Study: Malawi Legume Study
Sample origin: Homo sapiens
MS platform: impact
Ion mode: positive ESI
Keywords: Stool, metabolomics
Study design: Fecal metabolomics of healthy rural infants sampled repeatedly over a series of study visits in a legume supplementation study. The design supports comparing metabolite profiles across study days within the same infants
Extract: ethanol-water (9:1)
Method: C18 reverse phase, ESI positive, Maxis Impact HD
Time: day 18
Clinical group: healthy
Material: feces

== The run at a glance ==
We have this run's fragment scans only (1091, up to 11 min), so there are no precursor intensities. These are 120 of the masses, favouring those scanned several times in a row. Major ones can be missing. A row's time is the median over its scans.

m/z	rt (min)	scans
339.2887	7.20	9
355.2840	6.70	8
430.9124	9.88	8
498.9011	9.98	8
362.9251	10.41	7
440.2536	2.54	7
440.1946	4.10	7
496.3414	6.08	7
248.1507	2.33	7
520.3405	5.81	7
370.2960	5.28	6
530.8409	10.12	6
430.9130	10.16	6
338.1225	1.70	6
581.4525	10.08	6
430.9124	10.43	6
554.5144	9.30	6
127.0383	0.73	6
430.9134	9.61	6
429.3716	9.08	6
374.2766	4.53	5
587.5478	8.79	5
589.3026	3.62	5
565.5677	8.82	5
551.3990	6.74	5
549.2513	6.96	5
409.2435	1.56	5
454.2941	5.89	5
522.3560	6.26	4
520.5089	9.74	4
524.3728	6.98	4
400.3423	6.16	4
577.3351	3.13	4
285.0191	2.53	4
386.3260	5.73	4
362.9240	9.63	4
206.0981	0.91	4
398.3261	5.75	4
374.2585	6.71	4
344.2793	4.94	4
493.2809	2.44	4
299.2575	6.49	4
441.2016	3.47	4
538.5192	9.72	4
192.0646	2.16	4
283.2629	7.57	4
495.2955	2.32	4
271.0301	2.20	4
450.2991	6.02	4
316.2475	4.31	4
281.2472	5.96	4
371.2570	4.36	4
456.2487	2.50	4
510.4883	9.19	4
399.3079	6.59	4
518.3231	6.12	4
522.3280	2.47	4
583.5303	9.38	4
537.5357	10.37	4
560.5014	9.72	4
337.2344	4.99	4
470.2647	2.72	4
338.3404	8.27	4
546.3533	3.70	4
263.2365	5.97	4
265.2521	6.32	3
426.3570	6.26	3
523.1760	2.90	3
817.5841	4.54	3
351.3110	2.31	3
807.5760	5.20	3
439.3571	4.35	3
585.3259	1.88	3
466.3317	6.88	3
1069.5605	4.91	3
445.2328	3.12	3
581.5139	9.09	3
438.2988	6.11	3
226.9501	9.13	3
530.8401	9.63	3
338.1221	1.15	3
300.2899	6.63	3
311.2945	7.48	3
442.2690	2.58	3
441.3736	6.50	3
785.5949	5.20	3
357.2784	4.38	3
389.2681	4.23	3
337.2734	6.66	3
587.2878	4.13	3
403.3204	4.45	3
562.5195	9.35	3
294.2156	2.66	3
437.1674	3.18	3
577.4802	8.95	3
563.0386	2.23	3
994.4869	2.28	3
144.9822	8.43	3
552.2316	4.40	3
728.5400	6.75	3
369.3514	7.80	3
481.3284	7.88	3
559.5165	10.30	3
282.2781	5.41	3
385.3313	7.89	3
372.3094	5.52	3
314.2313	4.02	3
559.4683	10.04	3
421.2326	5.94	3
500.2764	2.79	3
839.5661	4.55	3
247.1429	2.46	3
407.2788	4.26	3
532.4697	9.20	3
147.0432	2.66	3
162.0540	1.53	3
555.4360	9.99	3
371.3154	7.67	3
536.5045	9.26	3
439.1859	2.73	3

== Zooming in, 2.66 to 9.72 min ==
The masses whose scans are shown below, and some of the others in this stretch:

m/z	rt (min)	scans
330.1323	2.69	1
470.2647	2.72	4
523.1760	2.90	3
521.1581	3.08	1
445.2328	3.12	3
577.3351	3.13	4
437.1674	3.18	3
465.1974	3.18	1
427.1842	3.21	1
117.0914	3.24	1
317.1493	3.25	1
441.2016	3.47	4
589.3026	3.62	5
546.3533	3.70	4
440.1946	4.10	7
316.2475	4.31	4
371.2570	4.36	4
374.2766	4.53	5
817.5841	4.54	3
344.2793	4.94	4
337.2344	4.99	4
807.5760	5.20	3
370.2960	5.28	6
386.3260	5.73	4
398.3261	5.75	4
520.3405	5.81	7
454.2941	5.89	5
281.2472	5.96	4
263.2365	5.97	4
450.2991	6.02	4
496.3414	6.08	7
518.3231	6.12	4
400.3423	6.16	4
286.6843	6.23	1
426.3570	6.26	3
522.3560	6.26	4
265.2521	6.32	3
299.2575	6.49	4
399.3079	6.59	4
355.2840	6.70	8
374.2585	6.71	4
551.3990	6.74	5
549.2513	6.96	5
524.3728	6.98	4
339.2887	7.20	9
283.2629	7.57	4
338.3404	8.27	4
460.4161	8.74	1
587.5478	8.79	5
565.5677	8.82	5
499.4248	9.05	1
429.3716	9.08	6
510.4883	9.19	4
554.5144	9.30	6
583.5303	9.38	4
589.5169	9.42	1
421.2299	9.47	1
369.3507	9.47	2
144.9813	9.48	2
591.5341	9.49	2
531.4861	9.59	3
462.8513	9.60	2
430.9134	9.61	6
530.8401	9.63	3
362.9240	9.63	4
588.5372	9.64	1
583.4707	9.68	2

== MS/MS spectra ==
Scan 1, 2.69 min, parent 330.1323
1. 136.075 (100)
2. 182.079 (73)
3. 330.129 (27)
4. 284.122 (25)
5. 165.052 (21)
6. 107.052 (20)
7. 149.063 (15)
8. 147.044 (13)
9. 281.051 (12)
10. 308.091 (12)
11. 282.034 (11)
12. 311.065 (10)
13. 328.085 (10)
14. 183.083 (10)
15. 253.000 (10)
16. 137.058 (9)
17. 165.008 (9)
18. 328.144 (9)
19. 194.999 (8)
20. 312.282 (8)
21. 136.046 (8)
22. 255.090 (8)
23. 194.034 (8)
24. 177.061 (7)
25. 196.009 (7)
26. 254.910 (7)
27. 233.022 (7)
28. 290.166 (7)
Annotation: Ion C18H20NO5+, likely [M+H]+ of C18H19NO5; structure open.

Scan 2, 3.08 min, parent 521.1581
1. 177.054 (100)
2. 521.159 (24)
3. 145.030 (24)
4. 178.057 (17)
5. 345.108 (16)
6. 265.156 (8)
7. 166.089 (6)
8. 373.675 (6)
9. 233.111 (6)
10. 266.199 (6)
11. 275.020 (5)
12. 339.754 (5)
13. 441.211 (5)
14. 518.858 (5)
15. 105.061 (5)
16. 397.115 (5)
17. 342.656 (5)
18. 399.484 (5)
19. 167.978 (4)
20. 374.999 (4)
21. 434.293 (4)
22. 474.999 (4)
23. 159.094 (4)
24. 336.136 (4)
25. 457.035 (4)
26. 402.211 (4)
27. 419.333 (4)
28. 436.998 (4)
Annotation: Ion C24H29N2O9S+, likely [M+H]+ of C24H28N2O9S; structure open. This scan alone may not settle the call. (p = 0.74).
Peak formulas, by exact mass: 521.159 precursor | 233.111 C13H17N2S+ | 177.054 C10H9O3+ | 167.978 C2H2NO8+ | 166.089 C6H16NO2S+ | 159.094 C7H15N2S+ | 145.030 C9H5O2+

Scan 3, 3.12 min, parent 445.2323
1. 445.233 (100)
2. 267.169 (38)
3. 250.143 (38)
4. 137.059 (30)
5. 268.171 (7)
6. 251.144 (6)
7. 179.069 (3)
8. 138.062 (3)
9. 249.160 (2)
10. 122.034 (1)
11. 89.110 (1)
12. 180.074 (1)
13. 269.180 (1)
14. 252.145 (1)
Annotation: [M+H]+ of C24H32N2O6; best candidate, uncertain: JBIR-94, COc1cc(CCC(=O)NCCCCNC(=O)CCc2ccc(O)c(OC)c2)ccc1O. (p = 0.67). Class: Phenols.
Structure candidates for C24H32N2O6 [M+H]+, most likely first: JBIR-94, COc1cc(CCC(=O)NCCCCNC(=O)CCc2ccc(O)c(OC)c2)ccc1O (67%) | something else (33%)
Peak formulas, by exact mass: 445.233 precursor | 267.169 C14H23N2O3+ | 250.143 C14H20NO3+ | 249.160 C14H21N2O2+ | 137.059 C8H9O2+

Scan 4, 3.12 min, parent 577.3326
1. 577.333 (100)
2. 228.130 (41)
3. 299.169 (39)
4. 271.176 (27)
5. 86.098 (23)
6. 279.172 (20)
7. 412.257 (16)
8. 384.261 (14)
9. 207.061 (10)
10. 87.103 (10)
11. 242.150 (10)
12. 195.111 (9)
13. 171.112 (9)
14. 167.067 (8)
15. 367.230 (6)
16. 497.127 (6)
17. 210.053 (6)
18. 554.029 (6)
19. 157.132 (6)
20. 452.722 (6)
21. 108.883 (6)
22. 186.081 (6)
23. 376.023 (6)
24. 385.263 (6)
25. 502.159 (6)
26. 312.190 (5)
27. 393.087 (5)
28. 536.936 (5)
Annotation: Tentative composition C28H45N6O7+. (p = 0.53).
Structure candidates for C28H44N6O7 [M+H]+, most likely first: CCC(C)C(NC(=O)C(C)NC(=O)C(CC(C)C)NC(=O)C(N)CC(N)=O)C(=O)NC(Cc1ccccc1)C(=O)O (in silico) (6%) | CCC(C)C(NC(=O)C(N)CCC(N)=O)C(=O)NCC(=O)NC(CC(C)C)C(=O)NC(Cc1ccccc1)C(=O)O (4%) | CCC(C)C(N)C(=O)NC(C)C(=O)NC(CC(N)=O)C(=O)NC(CC(C)C)C(=O)NC(Cc1ccccc1)C(=O)O (in silico) (3%) | something else (87%)
Peak formulas, by exact mass: 577.333 precursor | 384.261 C18H34N5O4+ | 271.176 C12H23N4O3+ | 242.150 C11H20N3O3+ | 228.130 C5H18N5O5+ | 171.112 C8H15N2O2+

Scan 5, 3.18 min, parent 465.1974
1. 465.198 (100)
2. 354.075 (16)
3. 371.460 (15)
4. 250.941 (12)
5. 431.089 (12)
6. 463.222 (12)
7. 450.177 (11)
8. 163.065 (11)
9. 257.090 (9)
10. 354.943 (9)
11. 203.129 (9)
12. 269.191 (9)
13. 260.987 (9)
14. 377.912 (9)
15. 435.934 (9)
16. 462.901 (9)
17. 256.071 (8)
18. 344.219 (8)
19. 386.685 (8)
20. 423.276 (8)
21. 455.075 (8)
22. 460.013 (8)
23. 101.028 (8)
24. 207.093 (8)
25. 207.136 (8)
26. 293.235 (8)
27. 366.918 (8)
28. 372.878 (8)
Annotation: Tentative composition C24H30N2NaO6+. Another ion of the same compound would help confirm this.

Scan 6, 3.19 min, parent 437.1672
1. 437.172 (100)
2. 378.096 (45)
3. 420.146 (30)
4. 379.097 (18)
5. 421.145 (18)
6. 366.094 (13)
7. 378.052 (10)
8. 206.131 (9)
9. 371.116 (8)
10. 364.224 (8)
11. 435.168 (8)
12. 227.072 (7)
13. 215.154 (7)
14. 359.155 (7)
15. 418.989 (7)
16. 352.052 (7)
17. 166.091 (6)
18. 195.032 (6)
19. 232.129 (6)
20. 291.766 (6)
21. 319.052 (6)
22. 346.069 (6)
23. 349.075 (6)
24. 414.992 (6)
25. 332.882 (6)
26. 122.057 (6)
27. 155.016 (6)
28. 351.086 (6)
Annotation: Tentative composition C24H25N2O6+. This scan alone may not settle the call. (p = 0.71).
Peak formulas, by exact mass: 420.146 C24H22NO6+ | 378.096 C21H16NO6+ | 366.094 C20H16NO6+ | 351.086 C20H15O6+ | 227.072 C14H11O3+ | 215.154 C14H19N2+

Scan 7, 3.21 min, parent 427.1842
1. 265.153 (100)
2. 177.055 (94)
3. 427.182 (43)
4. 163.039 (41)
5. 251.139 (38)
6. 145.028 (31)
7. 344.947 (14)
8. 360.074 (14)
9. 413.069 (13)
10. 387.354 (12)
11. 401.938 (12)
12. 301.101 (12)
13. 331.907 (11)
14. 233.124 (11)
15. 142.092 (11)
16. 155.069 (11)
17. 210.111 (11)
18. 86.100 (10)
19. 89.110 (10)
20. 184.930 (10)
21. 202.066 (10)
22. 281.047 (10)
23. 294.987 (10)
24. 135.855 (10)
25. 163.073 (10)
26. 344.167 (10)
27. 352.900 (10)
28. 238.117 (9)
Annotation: Ion C23H27N2O6+, likely [M+H]+ of C23H26N2O6; structure open. (p = 0.74).
Structure candidates for C23H26N2O6 [M+H]+, most likely first: COc1cc(C=CC(=O)NCCCCNC(=O)C=Cc2ccc(O)c(O)c2)ccc1O (in silico) (9%) | COc1cc(C=CC(=O)NCCCCNC(=O)C=Cc2ccc(O)cc2O)ccc1O (in silico) (5%) | O=C(C=Cc1ccc(O)c(O)c1)NCCCCCNC(=O)C=Cc1ccc(O)c(O)c1 (4%) | something else (82%)
Peak formulas, by exact mass: 427.182 precursor | 265.153 C14H21N2O3+ | 251.139 C13H19N2O3+ | 202.066 C15H8N+ | 177.055 C10H9O3+ | 163.073 C5H11N2O4+ | 163.039 C9H7O3+ | 145.028 C9H5O2+

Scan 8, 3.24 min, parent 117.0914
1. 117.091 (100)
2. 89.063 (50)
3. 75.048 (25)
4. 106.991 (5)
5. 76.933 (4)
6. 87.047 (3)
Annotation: The ion is C6H13O2+. This scan alone may not settle the call.

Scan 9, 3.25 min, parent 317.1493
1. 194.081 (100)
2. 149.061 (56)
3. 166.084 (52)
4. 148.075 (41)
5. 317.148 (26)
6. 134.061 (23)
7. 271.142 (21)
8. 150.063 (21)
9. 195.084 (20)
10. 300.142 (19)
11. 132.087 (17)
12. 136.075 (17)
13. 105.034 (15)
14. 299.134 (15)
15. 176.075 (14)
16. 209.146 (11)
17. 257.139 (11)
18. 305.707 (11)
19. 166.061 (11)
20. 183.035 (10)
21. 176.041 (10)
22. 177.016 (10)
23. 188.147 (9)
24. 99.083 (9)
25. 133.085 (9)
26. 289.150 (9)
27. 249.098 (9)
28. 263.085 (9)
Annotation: Ion C17H21N2O4+, likely [M+H]+ of C17H20N2O4; structure open. (p = 0.76).
Peak formulas, by exact mass: 317.148 precursor | 271.142 C16H19N2O2+ | 194.081 C10H12NO3+ | 149.061 C9H9O2+ | 148.075 C9H10NO+ | 136.075 C8H10NO+ | 134.061 C8H8NO+ | 105.034 C7H5O+

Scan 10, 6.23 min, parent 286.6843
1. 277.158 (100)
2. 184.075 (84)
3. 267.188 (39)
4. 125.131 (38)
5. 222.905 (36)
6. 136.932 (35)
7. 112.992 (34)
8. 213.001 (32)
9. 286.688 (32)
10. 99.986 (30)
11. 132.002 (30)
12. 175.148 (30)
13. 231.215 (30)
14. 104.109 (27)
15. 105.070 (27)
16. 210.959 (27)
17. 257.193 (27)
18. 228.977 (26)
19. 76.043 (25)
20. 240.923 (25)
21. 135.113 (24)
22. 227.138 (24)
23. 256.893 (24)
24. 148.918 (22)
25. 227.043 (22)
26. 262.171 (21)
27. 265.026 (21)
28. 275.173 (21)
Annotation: No formula scored well. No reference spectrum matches.

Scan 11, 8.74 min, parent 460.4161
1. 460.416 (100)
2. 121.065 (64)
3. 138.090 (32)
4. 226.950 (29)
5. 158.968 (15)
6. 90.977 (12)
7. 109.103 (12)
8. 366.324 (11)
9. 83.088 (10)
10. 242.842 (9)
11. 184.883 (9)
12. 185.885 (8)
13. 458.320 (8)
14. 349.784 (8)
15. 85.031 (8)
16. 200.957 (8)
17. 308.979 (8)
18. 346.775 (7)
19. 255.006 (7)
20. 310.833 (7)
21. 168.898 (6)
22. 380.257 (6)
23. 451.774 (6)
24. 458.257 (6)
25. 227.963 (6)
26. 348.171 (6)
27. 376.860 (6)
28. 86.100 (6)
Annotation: Tentative composition C30H54NO2+.

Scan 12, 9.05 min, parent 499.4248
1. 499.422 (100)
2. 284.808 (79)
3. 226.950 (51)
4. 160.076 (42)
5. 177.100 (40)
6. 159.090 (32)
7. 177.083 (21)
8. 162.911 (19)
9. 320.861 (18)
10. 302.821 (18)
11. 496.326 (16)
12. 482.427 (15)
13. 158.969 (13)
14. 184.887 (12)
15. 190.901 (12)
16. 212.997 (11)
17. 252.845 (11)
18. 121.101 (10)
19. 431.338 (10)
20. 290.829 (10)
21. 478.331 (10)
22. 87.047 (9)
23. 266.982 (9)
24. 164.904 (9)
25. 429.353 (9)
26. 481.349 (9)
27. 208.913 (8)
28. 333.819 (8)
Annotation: The ion is C32H55N2O2+. This scan alone may not settle the call. Some main peaks are unassigned, so the spectrum may be mixed.

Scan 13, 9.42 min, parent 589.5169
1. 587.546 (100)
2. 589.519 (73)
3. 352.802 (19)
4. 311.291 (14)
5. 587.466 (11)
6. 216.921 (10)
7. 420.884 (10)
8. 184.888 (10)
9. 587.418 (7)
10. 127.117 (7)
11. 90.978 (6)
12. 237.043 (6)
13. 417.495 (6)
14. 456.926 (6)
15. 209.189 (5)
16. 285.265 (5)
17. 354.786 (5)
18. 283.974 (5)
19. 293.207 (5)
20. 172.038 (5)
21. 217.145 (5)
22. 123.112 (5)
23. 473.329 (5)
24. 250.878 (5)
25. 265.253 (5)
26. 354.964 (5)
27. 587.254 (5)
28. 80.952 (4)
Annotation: Tentative composition C36H70NaO4+. This scan alone may not settle the call. Some main peaks are unassigned, so the spectrum may be mixed.

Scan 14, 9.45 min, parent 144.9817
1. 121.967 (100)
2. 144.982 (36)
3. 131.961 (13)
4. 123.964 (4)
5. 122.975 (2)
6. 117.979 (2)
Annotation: Likely inorganic or metal-containing ion. (p = 0.80)

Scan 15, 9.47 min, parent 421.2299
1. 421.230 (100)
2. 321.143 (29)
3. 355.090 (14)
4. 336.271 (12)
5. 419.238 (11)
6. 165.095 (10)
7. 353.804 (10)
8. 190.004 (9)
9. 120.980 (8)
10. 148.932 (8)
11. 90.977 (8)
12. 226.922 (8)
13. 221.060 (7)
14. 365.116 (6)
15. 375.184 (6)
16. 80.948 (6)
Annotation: [M+Na]+ of C18H39O7P; best candidate, uncertain: Tri(butoxyethyl)phosphate, CCCCOCCOP(=O)(OCCOCCCC)OCCOCCCC.

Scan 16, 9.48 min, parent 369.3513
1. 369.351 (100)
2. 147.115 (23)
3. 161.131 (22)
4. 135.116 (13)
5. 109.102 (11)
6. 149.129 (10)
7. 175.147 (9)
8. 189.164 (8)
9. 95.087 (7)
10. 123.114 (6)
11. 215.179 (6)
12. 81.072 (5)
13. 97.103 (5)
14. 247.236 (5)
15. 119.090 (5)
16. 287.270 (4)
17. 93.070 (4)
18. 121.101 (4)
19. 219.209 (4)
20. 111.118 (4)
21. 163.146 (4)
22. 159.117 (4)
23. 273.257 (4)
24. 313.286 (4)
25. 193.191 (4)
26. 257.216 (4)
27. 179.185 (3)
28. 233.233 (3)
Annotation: The ion is C27H45+. This scan alone may not settle the call.

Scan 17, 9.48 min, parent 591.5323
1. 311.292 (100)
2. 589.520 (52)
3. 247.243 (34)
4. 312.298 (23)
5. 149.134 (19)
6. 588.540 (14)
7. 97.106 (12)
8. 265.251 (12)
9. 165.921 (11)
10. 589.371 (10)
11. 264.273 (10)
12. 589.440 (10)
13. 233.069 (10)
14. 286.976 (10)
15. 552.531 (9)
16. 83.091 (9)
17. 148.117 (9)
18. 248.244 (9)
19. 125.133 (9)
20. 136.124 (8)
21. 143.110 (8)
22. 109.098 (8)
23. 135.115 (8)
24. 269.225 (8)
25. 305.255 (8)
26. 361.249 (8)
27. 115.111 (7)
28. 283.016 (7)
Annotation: Tentative composition C38H71O4+. (p = 0.72).
Structure candidates for C38H70O4 [M+H]+, most likely first: Polyoxyethylene dioleate, CCCCCCCCC=CCCCCCCCC(=O)OCCOC(=O)CCCCCCCC=CCCCCCCCC (25%) | 3-octadec-9-enoyloxyicos-11-enoic acid, CCCCCCCCC=CCCCCCCCC(=O)OC(CCCCCCCC=CCCCCCCCC)CC(=O)O (10%) | 9-[(11Z,14Z)-henicosa-11,14-dienoyl]oxyheptadecanoic acid, CCCCCCC=CCC=CCCCCCCCCCC(=O)OC(CCCCCCCC)CCCCCCCC(=O)O (5%) | something else (60%)
Peak formulas, by exact mass: 311.292 C20H39O2+ | 269.225 C20H29+ | 265.251 C18H33O+ | 247.243 C18H31+ | 125.133 C9H17+ | 115.111 C7H15O+

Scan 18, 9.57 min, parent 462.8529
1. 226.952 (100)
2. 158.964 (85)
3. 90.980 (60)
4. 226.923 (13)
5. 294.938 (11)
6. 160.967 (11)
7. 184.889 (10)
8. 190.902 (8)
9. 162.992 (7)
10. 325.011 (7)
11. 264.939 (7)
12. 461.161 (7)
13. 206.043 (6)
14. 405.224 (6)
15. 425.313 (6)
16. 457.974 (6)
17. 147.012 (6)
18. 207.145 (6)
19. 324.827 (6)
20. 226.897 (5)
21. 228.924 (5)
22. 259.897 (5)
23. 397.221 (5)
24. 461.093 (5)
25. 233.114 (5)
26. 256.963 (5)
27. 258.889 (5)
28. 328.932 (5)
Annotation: Likely inorganic or metal-containing ion. (p = 0.80)

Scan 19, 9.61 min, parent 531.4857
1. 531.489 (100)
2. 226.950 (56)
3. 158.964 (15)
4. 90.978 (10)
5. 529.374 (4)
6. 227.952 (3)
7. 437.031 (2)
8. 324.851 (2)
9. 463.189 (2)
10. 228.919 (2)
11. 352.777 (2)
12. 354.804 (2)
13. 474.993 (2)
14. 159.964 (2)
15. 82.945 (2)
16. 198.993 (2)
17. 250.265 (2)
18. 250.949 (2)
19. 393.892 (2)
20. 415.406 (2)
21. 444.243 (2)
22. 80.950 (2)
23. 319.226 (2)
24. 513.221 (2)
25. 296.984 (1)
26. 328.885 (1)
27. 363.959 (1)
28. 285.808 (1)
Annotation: The ion is C32H64N2NaO2+. Another ion of the same compound would help confirm this.

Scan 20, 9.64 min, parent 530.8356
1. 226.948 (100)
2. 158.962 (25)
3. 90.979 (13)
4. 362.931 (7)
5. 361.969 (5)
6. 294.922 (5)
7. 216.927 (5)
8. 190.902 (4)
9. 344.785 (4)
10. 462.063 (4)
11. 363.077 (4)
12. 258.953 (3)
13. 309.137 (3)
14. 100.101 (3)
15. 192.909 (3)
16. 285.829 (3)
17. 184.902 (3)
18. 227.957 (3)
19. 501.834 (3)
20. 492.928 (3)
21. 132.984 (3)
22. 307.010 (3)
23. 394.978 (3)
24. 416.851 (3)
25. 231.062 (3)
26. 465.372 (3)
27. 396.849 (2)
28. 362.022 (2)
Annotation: Likely inorganic or metal-containing ion. (p = 0.80)

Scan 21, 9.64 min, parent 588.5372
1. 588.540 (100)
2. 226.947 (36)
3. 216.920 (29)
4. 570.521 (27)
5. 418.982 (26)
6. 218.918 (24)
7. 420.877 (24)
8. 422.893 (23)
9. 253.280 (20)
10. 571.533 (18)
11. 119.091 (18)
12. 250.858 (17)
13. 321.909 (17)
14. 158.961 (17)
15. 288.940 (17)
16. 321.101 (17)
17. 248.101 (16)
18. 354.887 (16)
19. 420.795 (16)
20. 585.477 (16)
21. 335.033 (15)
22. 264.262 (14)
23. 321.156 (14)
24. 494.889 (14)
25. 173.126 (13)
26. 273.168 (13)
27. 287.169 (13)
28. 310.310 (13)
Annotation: Tentative composition C38H70NO3+. This scan alone may not settle the call.

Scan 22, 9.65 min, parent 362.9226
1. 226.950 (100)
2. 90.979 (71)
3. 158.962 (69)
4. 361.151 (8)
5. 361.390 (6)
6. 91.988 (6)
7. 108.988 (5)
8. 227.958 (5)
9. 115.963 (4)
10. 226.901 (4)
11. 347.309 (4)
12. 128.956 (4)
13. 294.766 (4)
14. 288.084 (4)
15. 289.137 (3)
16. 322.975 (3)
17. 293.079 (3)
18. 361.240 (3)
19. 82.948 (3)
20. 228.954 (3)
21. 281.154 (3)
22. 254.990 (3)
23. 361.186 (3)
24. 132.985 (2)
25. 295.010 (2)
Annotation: Likely salt cluster ion. (p = 0.80)

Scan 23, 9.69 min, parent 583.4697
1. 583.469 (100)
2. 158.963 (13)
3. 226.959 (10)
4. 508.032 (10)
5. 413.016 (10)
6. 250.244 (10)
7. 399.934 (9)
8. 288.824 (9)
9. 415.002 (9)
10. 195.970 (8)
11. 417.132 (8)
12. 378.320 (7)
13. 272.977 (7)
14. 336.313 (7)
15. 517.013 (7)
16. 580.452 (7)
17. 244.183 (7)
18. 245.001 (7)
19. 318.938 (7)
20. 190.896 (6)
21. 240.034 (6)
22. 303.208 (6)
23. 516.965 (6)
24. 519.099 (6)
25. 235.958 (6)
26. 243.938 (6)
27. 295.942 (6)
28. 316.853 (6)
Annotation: Tentative composition C36H64NaO4+. Another ion of the same compound would help confirm this.

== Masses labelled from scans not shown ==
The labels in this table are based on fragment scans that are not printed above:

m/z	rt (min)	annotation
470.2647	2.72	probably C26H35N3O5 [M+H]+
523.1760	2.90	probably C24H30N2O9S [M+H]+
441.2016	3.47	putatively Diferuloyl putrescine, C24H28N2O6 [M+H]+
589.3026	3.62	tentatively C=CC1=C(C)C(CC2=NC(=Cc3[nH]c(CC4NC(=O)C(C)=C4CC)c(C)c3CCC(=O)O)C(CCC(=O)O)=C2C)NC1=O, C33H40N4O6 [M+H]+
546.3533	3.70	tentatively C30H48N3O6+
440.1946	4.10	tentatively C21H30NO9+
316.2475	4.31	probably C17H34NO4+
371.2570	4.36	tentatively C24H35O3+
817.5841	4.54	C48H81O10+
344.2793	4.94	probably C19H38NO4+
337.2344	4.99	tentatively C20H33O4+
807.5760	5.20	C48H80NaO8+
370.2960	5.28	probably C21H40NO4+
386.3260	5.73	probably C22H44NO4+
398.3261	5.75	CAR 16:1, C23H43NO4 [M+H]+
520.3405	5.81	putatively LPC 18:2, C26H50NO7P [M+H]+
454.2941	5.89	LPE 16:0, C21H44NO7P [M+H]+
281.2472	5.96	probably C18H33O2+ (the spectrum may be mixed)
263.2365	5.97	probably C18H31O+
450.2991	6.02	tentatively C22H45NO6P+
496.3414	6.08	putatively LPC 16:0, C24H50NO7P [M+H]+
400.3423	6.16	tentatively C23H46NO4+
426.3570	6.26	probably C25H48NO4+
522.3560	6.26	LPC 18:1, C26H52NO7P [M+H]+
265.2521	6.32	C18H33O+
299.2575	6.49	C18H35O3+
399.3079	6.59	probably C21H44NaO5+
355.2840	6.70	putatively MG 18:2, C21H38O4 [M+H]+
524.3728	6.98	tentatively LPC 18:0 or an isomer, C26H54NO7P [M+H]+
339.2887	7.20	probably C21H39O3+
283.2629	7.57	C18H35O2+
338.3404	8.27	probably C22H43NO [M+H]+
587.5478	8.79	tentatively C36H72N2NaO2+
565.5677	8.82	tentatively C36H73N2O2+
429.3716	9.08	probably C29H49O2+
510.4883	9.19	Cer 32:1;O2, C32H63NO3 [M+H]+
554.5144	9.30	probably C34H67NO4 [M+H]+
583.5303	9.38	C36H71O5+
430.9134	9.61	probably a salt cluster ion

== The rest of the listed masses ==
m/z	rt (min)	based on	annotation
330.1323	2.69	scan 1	probably C18H19NO5 [M+H]+
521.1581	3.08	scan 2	probably C24H28N2O9S [M+H]+
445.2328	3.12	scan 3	tentatively JBIR-94, C24H32N2O6 [M+H]+
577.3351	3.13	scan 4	tentatively C28H45N6O7+
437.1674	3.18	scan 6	tentatively C24H25N2O6+
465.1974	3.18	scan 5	tentatively C24H30N2NaO6+
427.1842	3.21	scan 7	probably C23H26N2O6 [M+H]+
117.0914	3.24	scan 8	probably C6H13O2+
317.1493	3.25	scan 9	probably C17H20N2O4 [M+H]+
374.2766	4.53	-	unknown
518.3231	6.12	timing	probably [M+Na]+ of the molecule that gives 496.3414 (putatively LPC 16:0)
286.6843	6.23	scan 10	unknown
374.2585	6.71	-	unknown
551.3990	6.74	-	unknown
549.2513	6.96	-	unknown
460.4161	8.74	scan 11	tentatively C30H54NO2+
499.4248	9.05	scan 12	probably C32H55N2O2+ (the spectrum may be mixed)
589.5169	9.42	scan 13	tentatively C36H70NaO4+ (the spectrum may be mixed)
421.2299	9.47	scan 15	tentatively Tri(butoxyethyl)phosphate, C18H39O7P [M+Na]+, usually a lab contaminant
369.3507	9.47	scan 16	probably C27H45+
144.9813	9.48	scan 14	probably an inorganic or metal-containing ion
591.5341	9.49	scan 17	tentatively C38H71O4+
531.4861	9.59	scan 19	probably C32H64N2NaO2+
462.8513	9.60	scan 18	probably an inorganic or metal-containing ion
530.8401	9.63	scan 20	probably an inorganic or metal-containing ion
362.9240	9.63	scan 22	probably a salt cluster ion
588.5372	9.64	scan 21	tentatively C38H70NO3+
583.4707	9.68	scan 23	tentatively C36H64NaO4+

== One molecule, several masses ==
- At 6.08 min, 2 masses probably come from one molecule, putatively LPC 16:0 (C24H50NO7P): 496.3414 [M+H]+ and 518.3231 [M+Na]+.